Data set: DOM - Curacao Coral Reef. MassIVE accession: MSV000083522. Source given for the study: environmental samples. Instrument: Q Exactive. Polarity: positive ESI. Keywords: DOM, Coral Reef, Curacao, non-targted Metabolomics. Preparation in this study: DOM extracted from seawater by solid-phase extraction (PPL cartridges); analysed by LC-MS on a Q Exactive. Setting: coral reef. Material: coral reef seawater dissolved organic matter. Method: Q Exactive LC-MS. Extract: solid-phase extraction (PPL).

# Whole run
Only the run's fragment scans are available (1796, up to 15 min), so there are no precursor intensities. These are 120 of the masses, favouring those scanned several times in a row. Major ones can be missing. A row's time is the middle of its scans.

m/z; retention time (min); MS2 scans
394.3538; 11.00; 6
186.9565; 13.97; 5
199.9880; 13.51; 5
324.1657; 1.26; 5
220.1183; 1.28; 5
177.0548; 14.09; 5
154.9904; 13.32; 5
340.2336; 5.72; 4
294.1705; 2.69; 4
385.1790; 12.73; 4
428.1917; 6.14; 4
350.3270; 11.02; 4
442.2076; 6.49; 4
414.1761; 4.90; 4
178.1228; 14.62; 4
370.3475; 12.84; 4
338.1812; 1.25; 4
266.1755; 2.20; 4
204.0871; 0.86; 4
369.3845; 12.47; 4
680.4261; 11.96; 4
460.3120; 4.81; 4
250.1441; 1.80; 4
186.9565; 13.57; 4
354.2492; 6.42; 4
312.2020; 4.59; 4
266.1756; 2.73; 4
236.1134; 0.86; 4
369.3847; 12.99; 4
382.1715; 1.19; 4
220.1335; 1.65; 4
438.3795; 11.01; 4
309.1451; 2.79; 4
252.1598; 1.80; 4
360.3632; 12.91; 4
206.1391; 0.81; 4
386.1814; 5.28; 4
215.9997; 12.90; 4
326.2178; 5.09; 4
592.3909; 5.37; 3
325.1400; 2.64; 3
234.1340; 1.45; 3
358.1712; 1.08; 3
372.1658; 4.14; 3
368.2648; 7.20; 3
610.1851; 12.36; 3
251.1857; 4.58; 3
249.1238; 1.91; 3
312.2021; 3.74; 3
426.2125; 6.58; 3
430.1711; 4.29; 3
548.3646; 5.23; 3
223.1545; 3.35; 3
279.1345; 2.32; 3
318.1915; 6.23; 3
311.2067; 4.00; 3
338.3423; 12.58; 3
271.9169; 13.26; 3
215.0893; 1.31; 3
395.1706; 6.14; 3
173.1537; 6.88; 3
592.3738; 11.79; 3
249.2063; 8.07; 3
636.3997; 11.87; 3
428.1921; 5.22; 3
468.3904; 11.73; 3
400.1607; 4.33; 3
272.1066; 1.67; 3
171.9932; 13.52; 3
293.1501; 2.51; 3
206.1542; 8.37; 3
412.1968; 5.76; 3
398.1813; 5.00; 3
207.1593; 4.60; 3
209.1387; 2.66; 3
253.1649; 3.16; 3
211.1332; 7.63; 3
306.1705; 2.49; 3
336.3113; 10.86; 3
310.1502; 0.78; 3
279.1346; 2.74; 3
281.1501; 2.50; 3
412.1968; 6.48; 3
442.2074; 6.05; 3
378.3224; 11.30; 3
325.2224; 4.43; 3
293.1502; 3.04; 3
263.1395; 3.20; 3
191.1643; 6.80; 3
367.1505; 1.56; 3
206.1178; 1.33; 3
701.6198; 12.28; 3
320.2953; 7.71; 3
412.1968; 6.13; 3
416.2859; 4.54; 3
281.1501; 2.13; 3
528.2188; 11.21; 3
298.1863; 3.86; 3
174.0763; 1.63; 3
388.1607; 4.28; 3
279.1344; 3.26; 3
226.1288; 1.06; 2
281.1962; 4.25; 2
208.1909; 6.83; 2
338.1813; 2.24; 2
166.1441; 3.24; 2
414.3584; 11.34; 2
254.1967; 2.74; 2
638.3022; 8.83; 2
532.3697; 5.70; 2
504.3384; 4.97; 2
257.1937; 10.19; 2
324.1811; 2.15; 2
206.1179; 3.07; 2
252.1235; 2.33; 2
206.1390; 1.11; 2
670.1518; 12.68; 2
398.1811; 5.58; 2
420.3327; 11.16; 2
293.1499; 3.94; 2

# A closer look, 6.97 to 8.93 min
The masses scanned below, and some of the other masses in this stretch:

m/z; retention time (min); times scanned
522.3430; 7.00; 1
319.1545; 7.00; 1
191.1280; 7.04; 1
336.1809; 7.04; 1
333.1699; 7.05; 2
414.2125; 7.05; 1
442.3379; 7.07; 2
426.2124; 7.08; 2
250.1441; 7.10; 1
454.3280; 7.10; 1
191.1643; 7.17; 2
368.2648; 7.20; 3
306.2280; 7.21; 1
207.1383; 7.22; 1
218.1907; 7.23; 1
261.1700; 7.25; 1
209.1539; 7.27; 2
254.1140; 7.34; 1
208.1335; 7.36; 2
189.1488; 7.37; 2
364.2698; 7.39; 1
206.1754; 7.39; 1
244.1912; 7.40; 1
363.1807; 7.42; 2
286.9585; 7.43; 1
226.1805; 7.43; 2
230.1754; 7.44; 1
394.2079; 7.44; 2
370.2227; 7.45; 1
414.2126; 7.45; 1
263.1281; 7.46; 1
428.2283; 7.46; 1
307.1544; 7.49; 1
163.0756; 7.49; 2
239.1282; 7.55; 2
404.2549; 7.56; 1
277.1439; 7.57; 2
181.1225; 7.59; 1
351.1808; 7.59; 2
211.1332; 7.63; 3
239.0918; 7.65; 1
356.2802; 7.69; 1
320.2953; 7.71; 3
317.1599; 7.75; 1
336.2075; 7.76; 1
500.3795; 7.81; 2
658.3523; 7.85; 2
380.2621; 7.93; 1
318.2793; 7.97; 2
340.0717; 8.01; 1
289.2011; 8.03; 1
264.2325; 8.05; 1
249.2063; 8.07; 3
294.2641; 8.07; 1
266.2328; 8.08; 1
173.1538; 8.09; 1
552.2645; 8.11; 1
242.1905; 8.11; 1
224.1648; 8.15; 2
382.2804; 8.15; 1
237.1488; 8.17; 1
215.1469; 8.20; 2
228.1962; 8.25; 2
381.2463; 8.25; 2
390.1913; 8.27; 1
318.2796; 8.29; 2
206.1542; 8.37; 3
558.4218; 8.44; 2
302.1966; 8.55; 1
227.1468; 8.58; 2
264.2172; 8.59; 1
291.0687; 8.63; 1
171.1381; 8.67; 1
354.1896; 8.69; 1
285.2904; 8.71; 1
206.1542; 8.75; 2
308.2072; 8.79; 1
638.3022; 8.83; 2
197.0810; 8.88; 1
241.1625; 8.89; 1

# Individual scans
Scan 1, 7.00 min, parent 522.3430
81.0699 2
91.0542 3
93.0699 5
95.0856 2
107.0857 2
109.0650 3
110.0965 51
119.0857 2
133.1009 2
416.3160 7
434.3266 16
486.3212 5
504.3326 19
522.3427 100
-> The ion is C29H48NO7+.
Assigned peaks: 81.0699: C6H9+; 91.0542: C7H7+; 93.0699: C7H9+; 107.0857: C8H11+; 109.0650: C7H9O+; 110.0965: C7H12N+; 133.1009: C10H13+; 416.3160: C26H42NO3+ (loss of C3H6O4); 434.3266: C26H44NO4+ (loss of C3H4O3); 486.3212: C29H44NO5+ (loss of 2 H2O); 504.3326: C29H46NO6+ (loss of H2O); 522.3427: precursor

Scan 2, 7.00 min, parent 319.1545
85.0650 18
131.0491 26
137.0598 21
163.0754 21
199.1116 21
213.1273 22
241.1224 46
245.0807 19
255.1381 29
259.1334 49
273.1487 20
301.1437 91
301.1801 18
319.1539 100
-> The ion is C18H23O5+.
Assigned peaks: 85.0650: C5H9O+; 131.0491: C9H7O+ (loss of C9H16O4); 137.0598: C8H9O2+ (loss of C10H14O3); 163.0754: C10H11O2+ (loss of C8H12O3); 199.1116: C14H15O+ (loss of C4H8O4); 213.1273: C15H17O+ (loss of C3H6O4); 241.1224: C16H17O2+ (loss of C2H6O3); 245.0807: C14H13O4+ (loss of C4H10O); 255.1381: C17H19O2+ (loss of CH2O2 + H2O); 259.1334: C16H19O3+ (loss of C2H4O2); 273.1487: C17H21O3+ (loss of CH2O2); 301.1437: C18H21O4+ (loss of H2O); 319.1539: precursor

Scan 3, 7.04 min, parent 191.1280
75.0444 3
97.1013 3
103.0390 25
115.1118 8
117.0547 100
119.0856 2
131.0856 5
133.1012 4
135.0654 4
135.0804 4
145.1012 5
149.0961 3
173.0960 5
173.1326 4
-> Likely formula C9H18O4 ([M+H]+, ion C9H19O4+).
Assigned peaks: 103.0390: C4H7O3+ (loss of C5H12O); 115.1118: C7H15O+ (loss of C2H4O3); 117.0547: C5H9O3+ (loss of C4H10O); 135.0654: C5H11O4+ (loss of C4H8)

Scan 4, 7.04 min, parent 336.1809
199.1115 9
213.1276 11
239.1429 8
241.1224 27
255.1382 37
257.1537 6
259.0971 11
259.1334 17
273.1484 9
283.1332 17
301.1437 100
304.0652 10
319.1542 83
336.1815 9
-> Likely formula C18H22O5 ([M+NH4]+, ion C18H26NO5+).
Assigned peaks: 199.1115: C14H15O+ (loss of C4H11NO4); 213.1276: C15H17O+ (loss of C3H9NO4); 239.1429: C17H19O+; 241.1224: C16H17O2+; 255.1382: C17H19O2+; 257.1537: C17H21O2+ (loss of CH5NO3); 259.0971: C15H15O4+; 259.1334: C16H19O3+ (loss of C2H7NO2); 273.1484: C17H21O3+ (loss of CH5NO2); 283.1332: C18H19O3+ (loss of 2 H2O + NH3); 301.1437: C18H21O4+ (loss of H2O + NH3); 319.1542: C18H23O5+ (loss of NH3); 336.1815: precursor

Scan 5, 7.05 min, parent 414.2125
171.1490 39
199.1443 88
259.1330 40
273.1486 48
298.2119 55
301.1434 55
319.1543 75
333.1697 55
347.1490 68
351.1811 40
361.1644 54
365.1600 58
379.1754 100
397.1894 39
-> The ion is C20H32NO8+.
Assigned peaks: 273.1486: C17H21O3+; 301.1434: C18H21O4+; 319.1543: C18H23O5+; 333.1697: C19H25O5+; 347.1490: C19H23O6+; 351.1811: C19H27O6+ (loss of CH5NO2); 361.1644: C20H25O6+ (loss of 2 H2O + NH3); 365.1600: C19H25O7+; 379.1754: C20H27O7+ (loss of H2O + NH3)

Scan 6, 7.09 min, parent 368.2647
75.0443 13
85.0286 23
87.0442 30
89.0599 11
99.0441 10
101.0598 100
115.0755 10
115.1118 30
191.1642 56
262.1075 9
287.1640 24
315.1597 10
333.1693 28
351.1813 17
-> Likely formula C17H34O7 ([M+NH4]+, ion C17H38NO7+).
Assigned peaks: 75.0443: C3H7O2+; 85.0286: C4H5O2+; 87.0442: C4H7O2+; 89.0599: C4H9O2+; 99.0441: C5H7O2+; 101.0598: C5H9O2+; 115.0755: C6H11O2+; 115.1118: C7H15O+; 191.1642: C10H23O3+ (loss of C7H15NO4)

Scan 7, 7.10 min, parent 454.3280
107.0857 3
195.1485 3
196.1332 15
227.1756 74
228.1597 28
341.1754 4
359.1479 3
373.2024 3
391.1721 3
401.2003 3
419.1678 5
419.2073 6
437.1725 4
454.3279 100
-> Ion formula probably C24H44N3O5+.
Assigned peaks: 196.1332: C11H18NO2+; 227.1756: C12H23N2O2+; 228.1597: C12H22NO3+; 454.3279: precursor

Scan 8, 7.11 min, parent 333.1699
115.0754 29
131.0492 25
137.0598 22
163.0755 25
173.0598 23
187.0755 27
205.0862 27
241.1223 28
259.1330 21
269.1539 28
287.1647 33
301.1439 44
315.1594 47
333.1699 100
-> The ion is C19H25O5+.
Assigned peaks: 115.0754: C6H11O2+; 131.0492: C9H7O+; 137.0598: C8H9O2+ (loss of C11H16O3); 163.0755: C10H11O2+ (loss of C9H14O3); 173.0598: C11H9O2+ (loss of C8H16O3); 187.0755: C12H11O2+ (loss of C7H14O3); 205.0862: C12H13O3+ (loss of C7H12O2); 241.1223: C16H17O2+ (loss of C3H8O3); 259.1330: C16H19O3+ (loss of C3H6O2); 269.1539: C18H21O2+ (loss of CH2O2 + H2O); 287.1647: C18H23O3+ (loss of CH2O2); 301.1439: C18H21O4+ (loss of CH4O); 315.1594: C19H23O4+ (loss of H2O); 333.1699: precursor

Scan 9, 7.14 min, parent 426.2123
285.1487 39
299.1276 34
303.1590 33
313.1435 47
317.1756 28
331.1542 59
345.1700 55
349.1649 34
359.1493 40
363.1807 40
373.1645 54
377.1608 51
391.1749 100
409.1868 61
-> Likely formula C21H28O8 ([M+NH4]+, ion C21H32NO8+).
Assigned peaks: 285.1487: C18H21O3+; 299.1276: C18H19O4+; 303.1590: C18H23O4+ (loss of C3H9NO4); 313.1435: C19H21O4+; 317.1756: C19H25O4+ (loss of C2H7NO4); 331.1542: C19H23O5+; 345.1700: C20H25O5+; 349.1649: C19H25O6+ (loss of C2H7NO2); 359.1493: C20H23O6+; 363.1807: C20H27O6+ (loss of CH5NO2); 373.1645: C21H25O6+ (loss of 2 H2O + NH3); 377.1608: C20H25O7+; 391.1749: C21H27O7+ (loss of H2O + NH3); 409.1868: C21H29O8+ (loss of NH3)

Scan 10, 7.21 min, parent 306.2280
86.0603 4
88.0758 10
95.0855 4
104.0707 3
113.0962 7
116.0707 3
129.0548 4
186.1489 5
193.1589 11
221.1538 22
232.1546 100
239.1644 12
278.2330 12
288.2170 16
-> The ion is C15H32NO5+.
Assigned peaks: 86.0603: C4H8NO+; 88.0758: C4H10NO+; 113.0962: C7H13O+ (loss of C8H19NO4); 186.1489: C10H20NO2+ (loss of C5H12O3); 193.1589: C13H21O+; 221.1538: C14H21O2+; 232.1546: C11H22NO4+ (loss of C4H10O); 239.1644: C14H23O3+; 278.2330: C14H32NO4+ (loss of CO); 288.2170: C15H30NO4+ (loss of H2O)

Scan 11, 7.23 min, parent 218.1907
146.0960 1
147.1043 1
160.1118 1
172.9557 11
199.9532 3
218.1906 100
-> Ion formula probably C15H24N+. This ion alone may not settle the call.

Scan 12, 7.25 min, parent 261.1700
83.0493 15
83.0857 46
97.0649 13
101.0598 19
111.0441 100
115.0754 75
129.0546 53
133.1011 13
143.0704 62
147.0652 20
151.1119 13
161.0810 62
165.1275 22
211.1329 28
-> Likely formula C13H24O5 ([M+H]+, ion C13H25O5+).
Ranked candidates for C13H24O5 [M+H]+: 6-O-(6-hydroxyhexyl) 1-O-methyl hexanedioate, COC(=O)CCCCC(=O)OCCCCCCO (0.10); something else (0.90)
Assigned peaks: 83.0493: C5H7O+ (loss of C8H18O4); 83.0857: C6H11+ (loss of C7H14O5); 97.0649: C6H9O+ (loss of C7H16O4); 101.0598: C5H9O2+ (loss of C8H16O3); 111.0441: C6H7O2+; 115.0754: C6H11O2+ (loss of C7H14O3); 129.0546: C6H9O3+ (loss of C7H16O2); 133.1011: C10H13+; 143.0704: C7H11O3+ (loss of C6H14O2); 147.0652: C6H11O4+ (loss of C7H14O); 151.1119: C10H15O+; 161.0810: C7H13O4+ (loss of C6H12O); 165.1275: C11H17O+; 211.1329: C12H19O3+

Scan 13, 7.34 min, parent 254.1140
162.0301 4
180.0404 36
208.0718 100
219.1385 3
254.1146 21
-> Likely formula C11H15N3O4 ([M+H]+, ion C11H16N3O4+).
Ranked candidates for C11H15N3O4 [M+H]+: diethyl 2-[(1H-pyrazol-5-ylamino)methylidene]propanedioate, CCOC(=O)C(=CNc1ccn[nH]1)C(=O)OCC (0.06); diethyl 2,6-diaminopyridine-3,5-dicarboxylate, CCOC(=O)c1cc(C(=O)OCC)c(N)nc1N (0.05); something else (0.89)
Assigned peaks: 180.0404: C7H6N3O3+ (loss of C4H10O); 208.0718: C9H10N3O3+ (loss of C2H6O); 254.1146: precursor

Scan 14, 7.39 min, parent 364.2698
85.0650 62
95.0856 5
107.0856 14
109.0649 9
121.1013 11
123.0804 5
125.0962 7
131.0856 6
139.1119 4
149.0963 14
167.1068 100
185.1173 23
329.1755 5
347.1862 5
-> Likely formula C18H34O6 ([M+NH4]+, ion C18H38NO6+).
Assigned peaks: 85.0650: C5H9O+; 95.0856: C7H11+; 107.0856: C8H11+; 109.0649: C7H9O+; 121.1013: C9H13+; 123.0804: C8H11O+; 125.0962: C8H13O+; 131.0856: C10H11+; 139.1119: C9H15O+; 149.0963: C10H13O+; 167.1068: C10H15O2+; 185.1173: C10H17O3+

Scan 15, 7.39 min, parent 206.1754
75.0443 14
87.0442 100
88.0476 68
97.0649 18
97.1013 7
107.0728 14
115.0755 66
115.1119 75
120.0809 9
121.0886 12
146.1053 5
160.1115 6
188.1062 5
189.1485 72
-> The ion is C10H24NO3+.
Assigned peaks: 75.0443: C3H7O2+ (loss of C7H17NO); 87.0442: C4H7O2+; 97.0649: C6H9O+; 97.1013: C7H13+; 115.1119: C7H15O+ (loss of C3H9NO2); 189.1485: C10H21O3+ (loss of NH3)

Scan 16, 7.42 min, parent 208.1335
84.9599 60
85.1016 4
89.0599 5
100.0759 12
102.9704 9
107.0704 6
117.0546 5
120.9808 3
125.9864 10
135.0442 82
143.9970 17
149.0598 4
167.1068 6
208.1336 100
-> The ion is C12H18NO2+.

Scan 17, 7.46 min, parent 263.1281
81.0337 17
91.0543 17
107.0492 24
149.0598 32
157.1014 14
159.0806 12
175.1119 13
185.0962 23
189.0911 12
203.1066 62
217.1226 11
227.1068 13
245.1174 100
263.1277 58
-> The ion is C15H19O4+.
Assigned peaks: 81.0337: C5H5O+ (loss of C10H14O3); 91.0543: C7H7+ (loss of C8H12O4); 107.0492: C7H7O+ (loss of C8H12O3); 149.0598: C9H9O2+ (loss of C6H10O2); 157.1014: C12H13+ (loss of C3H6O4); 159.0806: C11H11O+ (loss of C4H8O3); 175.1119: C12H15O+ (loss of C3H4O3); 185.0962: C13H13O+ (loss of C2H6O3); 189.0911: C12H13O2+ (loss of C3H6O2); 203.1066: C13H15O2+ (loss of C2H4O2); 217.1226: C14H17O2+ (loss of CH2O2); 227.1068: C15H15O2+ (loss of 2 H2O); 245.1174: C15H17O3+ (loss of H2O); 263.1277: precursor

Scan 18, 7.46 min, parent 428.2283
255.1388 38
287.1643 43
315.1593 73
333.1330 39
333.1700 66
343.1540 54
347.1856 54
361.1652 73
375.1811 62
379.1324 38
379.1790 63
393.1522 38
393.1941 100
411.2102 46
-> Likely formula C21H30O8 ([M+NH4]+, ion C21H34NO8+).
Assigned peaks: 287.1643: C18H23O3+; 315.1593: C19H23O4+; 333.1330: C18H21O6+; 333.1700: C19H25O5+; 343.1540: C20H23O5+; 347.1856: C20H27O5+; 361.1652: C20H25O6+; 375.1811: C21H27O6+ (loss of 2 H2O + NH3)

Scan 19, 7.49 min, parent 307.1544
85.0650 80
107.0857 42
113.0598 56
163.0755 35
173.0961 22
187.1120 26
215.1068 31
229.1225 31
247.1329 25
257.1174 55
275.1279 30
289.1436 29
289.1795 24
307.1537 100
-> The ion is C17H23O5+.
Assigned peaks: 85.0650: C5H9O+; 107.0857: C8H11+; 113.0598: C6H9O2+ (loss of C11H14O3); 163.0755: C10H11O2+ (loss of C7H12O3); 173.0961: C12H13O+ (loss of C5H10O4); 187.1120: C13H15O+ (loss of C4H8O4); 215.1068: C14H15O2+ (loss of C3H8O3); 229.1225: C15H17O2+ (loss of C2H6O3); 247.1329: C15H19O3+ (loss of C2H4O2); 257.1174: C16H17O3+; 275.1279: C16H19O4+ (loss of CH4O); 289.1436: C17H21O4+ (loss of H2O); 307.1537: precursor

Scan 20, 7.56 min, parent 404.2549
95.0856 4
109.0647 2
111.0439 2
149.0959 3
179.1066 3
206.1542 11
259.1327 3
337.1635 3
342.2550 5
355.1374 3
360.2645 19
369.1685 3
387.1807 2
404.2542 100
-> Likely formula C22H33N3O4 ([M+H]+, ion C22H34N3O4+).
Ranked candidates for C22H33N3O4 [M+H]+: Crambescidin acid, CCC1C=CCCC2(CC3CCC4C(C(=O)O)C5(CCCC(C)O5)N=C(N2)N34)O1 (0.32); something else (0.68)
Assigned peaks: 95.0856: C7H11+; 109.0647: C7H9O+; 111.0439: C6H7O2+; 149.0959: C10H13O+; 179.1066: C11H15O2+; 206.1542: C13H20NO+ (loss of C9H14N2O3); 259.1327: C16H19O3+ (loss of C6H15N3O); 342.2550: C21H32N3O+ (loss of CH2O3); 360.2645: C21H34N3O2+ (loss of CO2); 404.2542: precursor

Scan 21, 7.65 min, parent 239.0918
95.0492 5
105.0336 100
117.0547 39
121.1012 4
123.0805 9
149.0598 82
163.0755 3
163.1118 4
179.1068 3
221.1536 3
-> Likely formula C12H14O5 ([M+H]+, ion C12H15O5+). Class: Benzene and substituted derivatives.
Assigned peaks: 95.0492: C6H7O+ (loss of C6H8O4); 105.0336: C7H5O+ (loss of C5H10O4); 117.0547: C5H9O3+ (loss of C7H6O2); 121.1012: C9H13+ (loss of C3H2O5); 123.0805: C8H11O+ (loss of C4H4O4); 149.0598: C9H9O2+ (loss of C3H6O3)

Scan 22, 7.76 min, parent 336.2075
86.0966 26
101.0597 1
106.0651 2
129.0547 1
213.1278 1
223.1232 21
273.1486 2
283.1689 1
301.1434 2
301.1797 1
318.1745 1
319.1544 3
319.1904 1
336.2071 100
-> The ion is C21H26N3O+.
Assigned peaks: 86.0966: C5H12N+; 106.0651: C7H8N+; 223.1232: C15H15N2+ (loss of C6H11NO); 336.2071: precursor

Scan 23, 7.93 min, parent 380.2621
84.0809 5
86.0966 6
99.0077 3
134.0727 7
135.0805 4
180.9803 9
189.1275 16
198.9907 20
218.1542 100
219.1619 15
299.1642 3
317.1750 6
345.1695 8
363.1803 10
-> By mass alone: 86.0966 C5H12N+. Ranked ion formulas (unconfirmed): C22H38NO2S+ 0.10.

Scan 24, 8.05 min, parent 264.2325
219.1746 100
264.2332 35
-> The ion is C17H30NO+.
Assigned peaks: 219.1746: C15H23O+ (loss of C2H7N); 264.2332: precursor

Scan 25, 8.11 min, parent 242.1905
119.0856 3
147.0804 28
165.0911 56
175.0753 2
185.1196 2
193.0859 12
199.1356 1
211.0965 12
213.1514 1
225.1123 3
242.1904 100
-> By mass alone: 119.0856 C9H11+.

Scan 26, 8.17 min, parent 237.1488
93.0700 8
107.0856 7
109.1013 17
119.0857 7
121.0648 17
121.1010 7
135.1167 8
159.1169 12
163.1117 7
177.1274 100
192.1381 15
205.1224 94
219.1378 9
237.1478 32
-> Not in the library, but it fragments like Methyl jasmonate (CCC=CCC1C(=O)CCC1CC(=O)OC) offset by +12.0000 = +C. Ion C14H21O3+, neutral C14H20O3. The link is tentative.
Assigned peaks: 93.0700: C7H9+ (loss of C7H12O3); 107.0856: C8H11+ (loss of C6H10O3); 109.1013: C8H13+ (loss of C6H8O3); 119.0857: C9H11+ (loss of C5H10O3); 121.0648: C8H9O+ (loss of C6H12O2); 121.1010: C9H13+ (loss of C5H8O3); 135.1167: C10H15+ (loss of C4H6O3); 159.1169: C12H15+ (loss of C2H6O3); 163.1117: C11H15O+ (loss of C3H6O2); 177.1274: C12H17O+ (loss of C2H4O2); 205.1224: C13H17O2+ (loss of CH4O); 219.1378: C14H19O2+ (loss of H2O); 237.1478: precursor

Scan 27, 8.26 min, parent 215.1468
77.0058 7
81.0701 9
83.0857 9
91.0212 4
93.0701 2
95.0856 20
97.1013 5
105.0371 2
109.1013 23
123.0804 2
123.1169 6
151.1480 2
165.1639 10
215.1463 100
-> Likely formula C12H22OS ([M+H]+, ion C12H23OS+).
Assigned peaks: 77.0058: C2H5OS+ (loss of C10H18); 81.0701: C6H9+ (loss of C6H14OS); 83.0857: C6H11+ (loss of C6H12OS); 91.0212: C3H7OS+ (loss of C9H16); 93.0701: C7H9+; 95.0856: C7H11+ (loss of C5H12OS); 97.1013: C7H13+ (loss of C5H10OS); 105.0371: C4H9OS+ (loss of C8H14); 109.1013: C8H13+ (loss of C4H10OS); 123.0804: C8H11O+; 123.1169: C9H15+ (loss of C3H8OS); 151.1480: C11H19+ (loss of CH4OS); 165.1639: C12H21+ (loss of H2OS); 215.1463: precursor

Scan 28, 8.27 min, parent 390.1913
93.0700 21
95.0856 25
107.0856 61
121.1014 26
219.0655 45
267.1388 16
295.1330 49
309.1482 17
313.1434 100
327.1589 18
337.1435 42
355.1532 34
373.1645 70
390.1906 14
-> Likely formula C21H24O6 ([M+NH4]+, ion C21H28NO6+).
Assigned peaks: 93.0700: C7H9+; 95.0856: C7H11+; 107.0856: C8H11+; 121.1014: C9H13+; 219.0655: C12H11O4+ (loss of C9H17NO2); 267.1388: C18H19O2+ (loss of C3H9NO4); 295.1330: C19H19O3+; 309.1482: C20H21O3+; 313.1434: C19H21O4+ (loss of C2H7NO2); 327.1589: C20H23O4+ (loss of CH5NO2); 337.1435: C21H21O4+ (loss of 2 H2O + NH3); 355.1532: C21H23O5+ (loss of H2O + NH3); 373.1645: C21H25O6+ (loss of NH3); 390.1906: precursor

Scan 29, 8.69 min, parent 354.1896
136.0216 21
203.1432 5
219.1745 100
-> Ranked ion formulas (unconfirmed): C22H28NOS+ 0.60. Top candidate: [M+H]+ of C22H27NOS. Under C22H28NOS+: assigned product ions: 219.1745 C15H23O+, 203.1432 C14H19O+, 136.0216 C7H6NS+.

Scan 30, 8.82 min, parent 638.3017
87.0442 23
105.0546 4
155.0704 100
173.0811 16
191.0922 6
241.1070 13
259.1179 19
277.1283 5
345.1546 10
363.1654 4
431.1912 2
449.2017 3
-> [M+NH4]+ of C28H44O15, probably CC(O)CC(=O)OC(C)CC(=O)OC(C)CC(=O)OC(C)CC(=O)OC(C)CC(=O)OC(C)CC(=O)OC(C)CC(=O)O. Class: Carboxylic acids and derivatives.
Ranked candidates for C28H44O15 [M+NH4]+: CC(O)CC(=O)OC(C)CC(=O)OC(C)CC(=O)OC(C)CC(=O)OC(C)CC(=O)OC(C)CC(=O)OC(C)CC(=O)O (0.75); something else (0.25)
Assigned peaks: 87.0442: C4H7O2+; 155.0704: C8H11O3+; 173.0811: C8H13O4+; 191.0922: C8H15O5+; 241.1070: C12H17O5+; 259.1179: C12H19O6+; 277.1283: C12H21O7+; 345.1546: C16H25O8+; 363.1654: C16H27O9+

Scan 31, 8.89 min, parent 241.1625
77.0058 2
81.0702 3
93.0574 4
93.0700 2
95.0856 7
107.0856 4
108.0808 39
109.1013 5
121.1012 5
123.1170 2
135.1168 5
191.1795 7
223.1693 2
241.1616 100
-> By mass alone: 135.1168 C10H15+, 121.1012 C9H13+, 109.1013 C8H13+, 107.0856 C8H11+, 95.0856 C7H11+, 81.0702 C6H9+.

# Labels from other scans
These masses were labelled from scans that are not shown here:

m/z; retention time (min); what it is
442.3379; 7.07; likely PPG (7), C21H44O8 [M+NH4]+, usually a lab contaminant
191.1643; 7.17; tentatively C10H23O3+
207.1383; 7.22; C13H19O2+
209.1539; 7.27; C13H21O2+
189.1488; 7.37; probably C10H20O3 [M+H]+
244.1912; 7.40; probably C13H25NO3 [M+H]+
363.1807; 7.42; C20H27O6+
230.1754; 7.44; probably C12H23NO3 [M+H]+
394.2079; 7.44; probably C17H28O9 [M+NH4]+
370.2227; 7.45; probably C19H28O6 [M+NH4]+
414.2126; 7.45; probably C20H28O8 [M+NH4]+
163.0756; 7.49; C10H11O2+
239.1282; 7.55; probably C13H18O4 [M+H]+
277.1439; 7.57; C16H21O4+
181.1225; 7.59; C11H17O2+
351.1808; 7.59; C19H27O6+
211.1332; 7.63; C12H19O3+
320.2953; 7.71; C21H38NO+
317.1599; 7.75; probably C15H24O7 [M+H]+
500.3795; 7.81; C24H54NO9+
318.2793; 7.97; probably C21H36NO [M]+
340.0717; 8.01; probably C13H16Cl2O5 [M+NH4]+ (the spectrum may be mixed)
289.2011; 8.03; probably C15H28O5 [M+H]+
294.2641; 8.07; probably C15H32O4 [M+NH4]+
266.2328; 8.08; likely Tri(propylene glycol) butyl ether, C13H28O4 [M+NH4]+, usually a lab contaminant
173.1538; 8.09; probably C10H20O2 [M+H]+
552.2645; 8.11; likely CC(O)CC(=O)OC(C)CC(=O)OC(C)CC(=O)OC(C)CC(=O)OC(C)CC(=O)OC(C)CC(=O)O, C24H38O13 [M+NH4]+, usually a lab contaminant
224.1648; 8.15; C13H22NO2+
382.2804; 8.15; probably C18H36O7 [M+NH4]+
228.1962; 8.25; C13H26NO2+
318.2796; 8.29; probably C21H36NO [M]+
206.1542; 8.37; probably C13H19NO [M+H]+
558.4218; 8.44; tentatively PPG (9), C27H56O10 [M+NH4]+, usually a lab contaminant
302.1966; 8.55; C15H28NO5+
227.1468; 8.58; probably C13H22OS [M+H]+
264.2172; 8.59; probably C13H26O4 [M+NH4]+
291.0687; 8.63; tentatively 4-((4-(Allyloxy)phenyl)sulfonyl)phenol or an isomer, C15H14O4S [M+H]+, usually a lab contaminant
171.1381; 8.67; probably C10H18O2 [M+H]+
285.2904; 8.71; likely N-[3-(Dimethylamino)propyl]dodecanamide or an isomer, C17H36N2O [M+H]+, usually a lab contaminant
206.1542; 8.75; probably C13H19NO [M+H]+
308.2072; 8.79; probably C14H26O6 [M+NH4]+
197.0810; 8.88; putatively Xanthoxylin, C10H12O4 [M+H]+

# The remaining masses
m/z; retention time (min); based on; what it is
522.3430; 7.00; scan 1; C29H48NO7+
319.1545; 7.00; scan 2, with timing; probably [M+H]+ of the molecule that gives 336.1809 (C18H22O5)
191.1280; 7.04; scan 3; probably C9H18O4 [M+H]+
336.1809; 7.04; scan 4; probably C18H22O5 [M+NH4]+
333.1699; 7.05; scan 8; C19H25O5+
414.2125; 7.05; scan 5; C20H32NO8+
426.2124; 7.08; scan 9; probably C21H28O8 [M+NH4]+
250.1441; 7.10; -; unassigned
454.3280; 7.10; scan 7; tentatively C24H44N3O5+
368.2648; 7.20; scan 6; probably C17H34O7 [M+NH4]+
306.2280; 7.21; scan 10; C15H32NO5+
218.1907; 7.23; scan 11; tentatively C15H24N+
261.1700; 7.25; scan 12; probably C13H24O5 [M+H]+
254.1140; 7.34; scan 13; probably C11H15N3O4 [M+H]+
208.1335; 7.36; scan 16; probably C12H18NO2+
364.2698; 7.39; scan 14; probably C18H34O6 [M+NH4]+
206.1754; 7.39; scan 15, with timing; probably [M+NH4]+ of the molecule that gives 189.1488 (C10H20O3)
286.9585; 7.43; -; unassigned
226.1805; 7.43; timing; probably [M+H-H2O]+ of the molecule that gives 244.1912 (C13H25NO3)
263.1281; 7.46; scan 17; C15H19O4+
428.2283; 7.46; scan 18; probably C21H30O8 [M+NH4]+
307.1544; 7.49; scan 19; C17H23O5+
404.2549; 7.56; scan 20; probably C22H33N3O4 [M+H]+
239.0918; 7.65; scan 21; probably C12H14O5 [M+H]+
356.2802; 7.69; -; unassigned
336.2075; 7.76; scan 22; C21H26N3O+
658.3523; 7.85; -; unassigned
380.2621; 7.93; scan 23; unassigned
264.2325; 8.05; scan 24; C17H30NO+
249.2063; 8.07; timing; probably [M+H]+ of the molecule that gives 266.2328 (likely Tri(propylene glycol) butyl ether), usually a lab contaminant
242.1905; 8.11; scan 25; unassigned
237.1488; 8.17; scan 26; C14H21O3+
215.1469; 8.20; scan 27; probably C12H22OS [M+H]+
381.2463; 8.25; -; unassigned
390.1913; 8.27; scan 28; probably C21H24O6 [M+NH4]+
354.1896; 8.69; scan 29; unassigned
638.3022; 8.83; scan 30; likely CC(O)CC(=O)OC(C)CC(=O)OC(C)CC(=O)OC(C)CC(=O)OC(C)CC(=O)OC(C)CC(=O)OC(C)CC(=O)O, C28H44O15 [M+NH4]+, usually a lab contaminant
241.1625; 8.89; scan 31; unassigned

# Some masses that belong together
- At 7.04 min, 2 masses probably come from one molecule, C18H22O5: 336.1809 [M+NH4]+ and 319.1545 [M+H]+.
- At 7.37 min, 2 masses probably come from one molecule, C10H20O3: 189.1488 [M+H]+ and 206.1754 [M+NH4]+.
- At 7.40 min, 2 masses probably come from one molecule, C13H25NO3: 244.1912 [M+H]+ and 226.1805 [M+H-H2O]+.
- At 8.08 min, 2 masses probably come from one molecule, likely Tri(propylene glycol) butyl ether (C13H28O4), usually a lab contaminant: 266.2328 [M+NH4]+ and 249.2063 [M+H]+.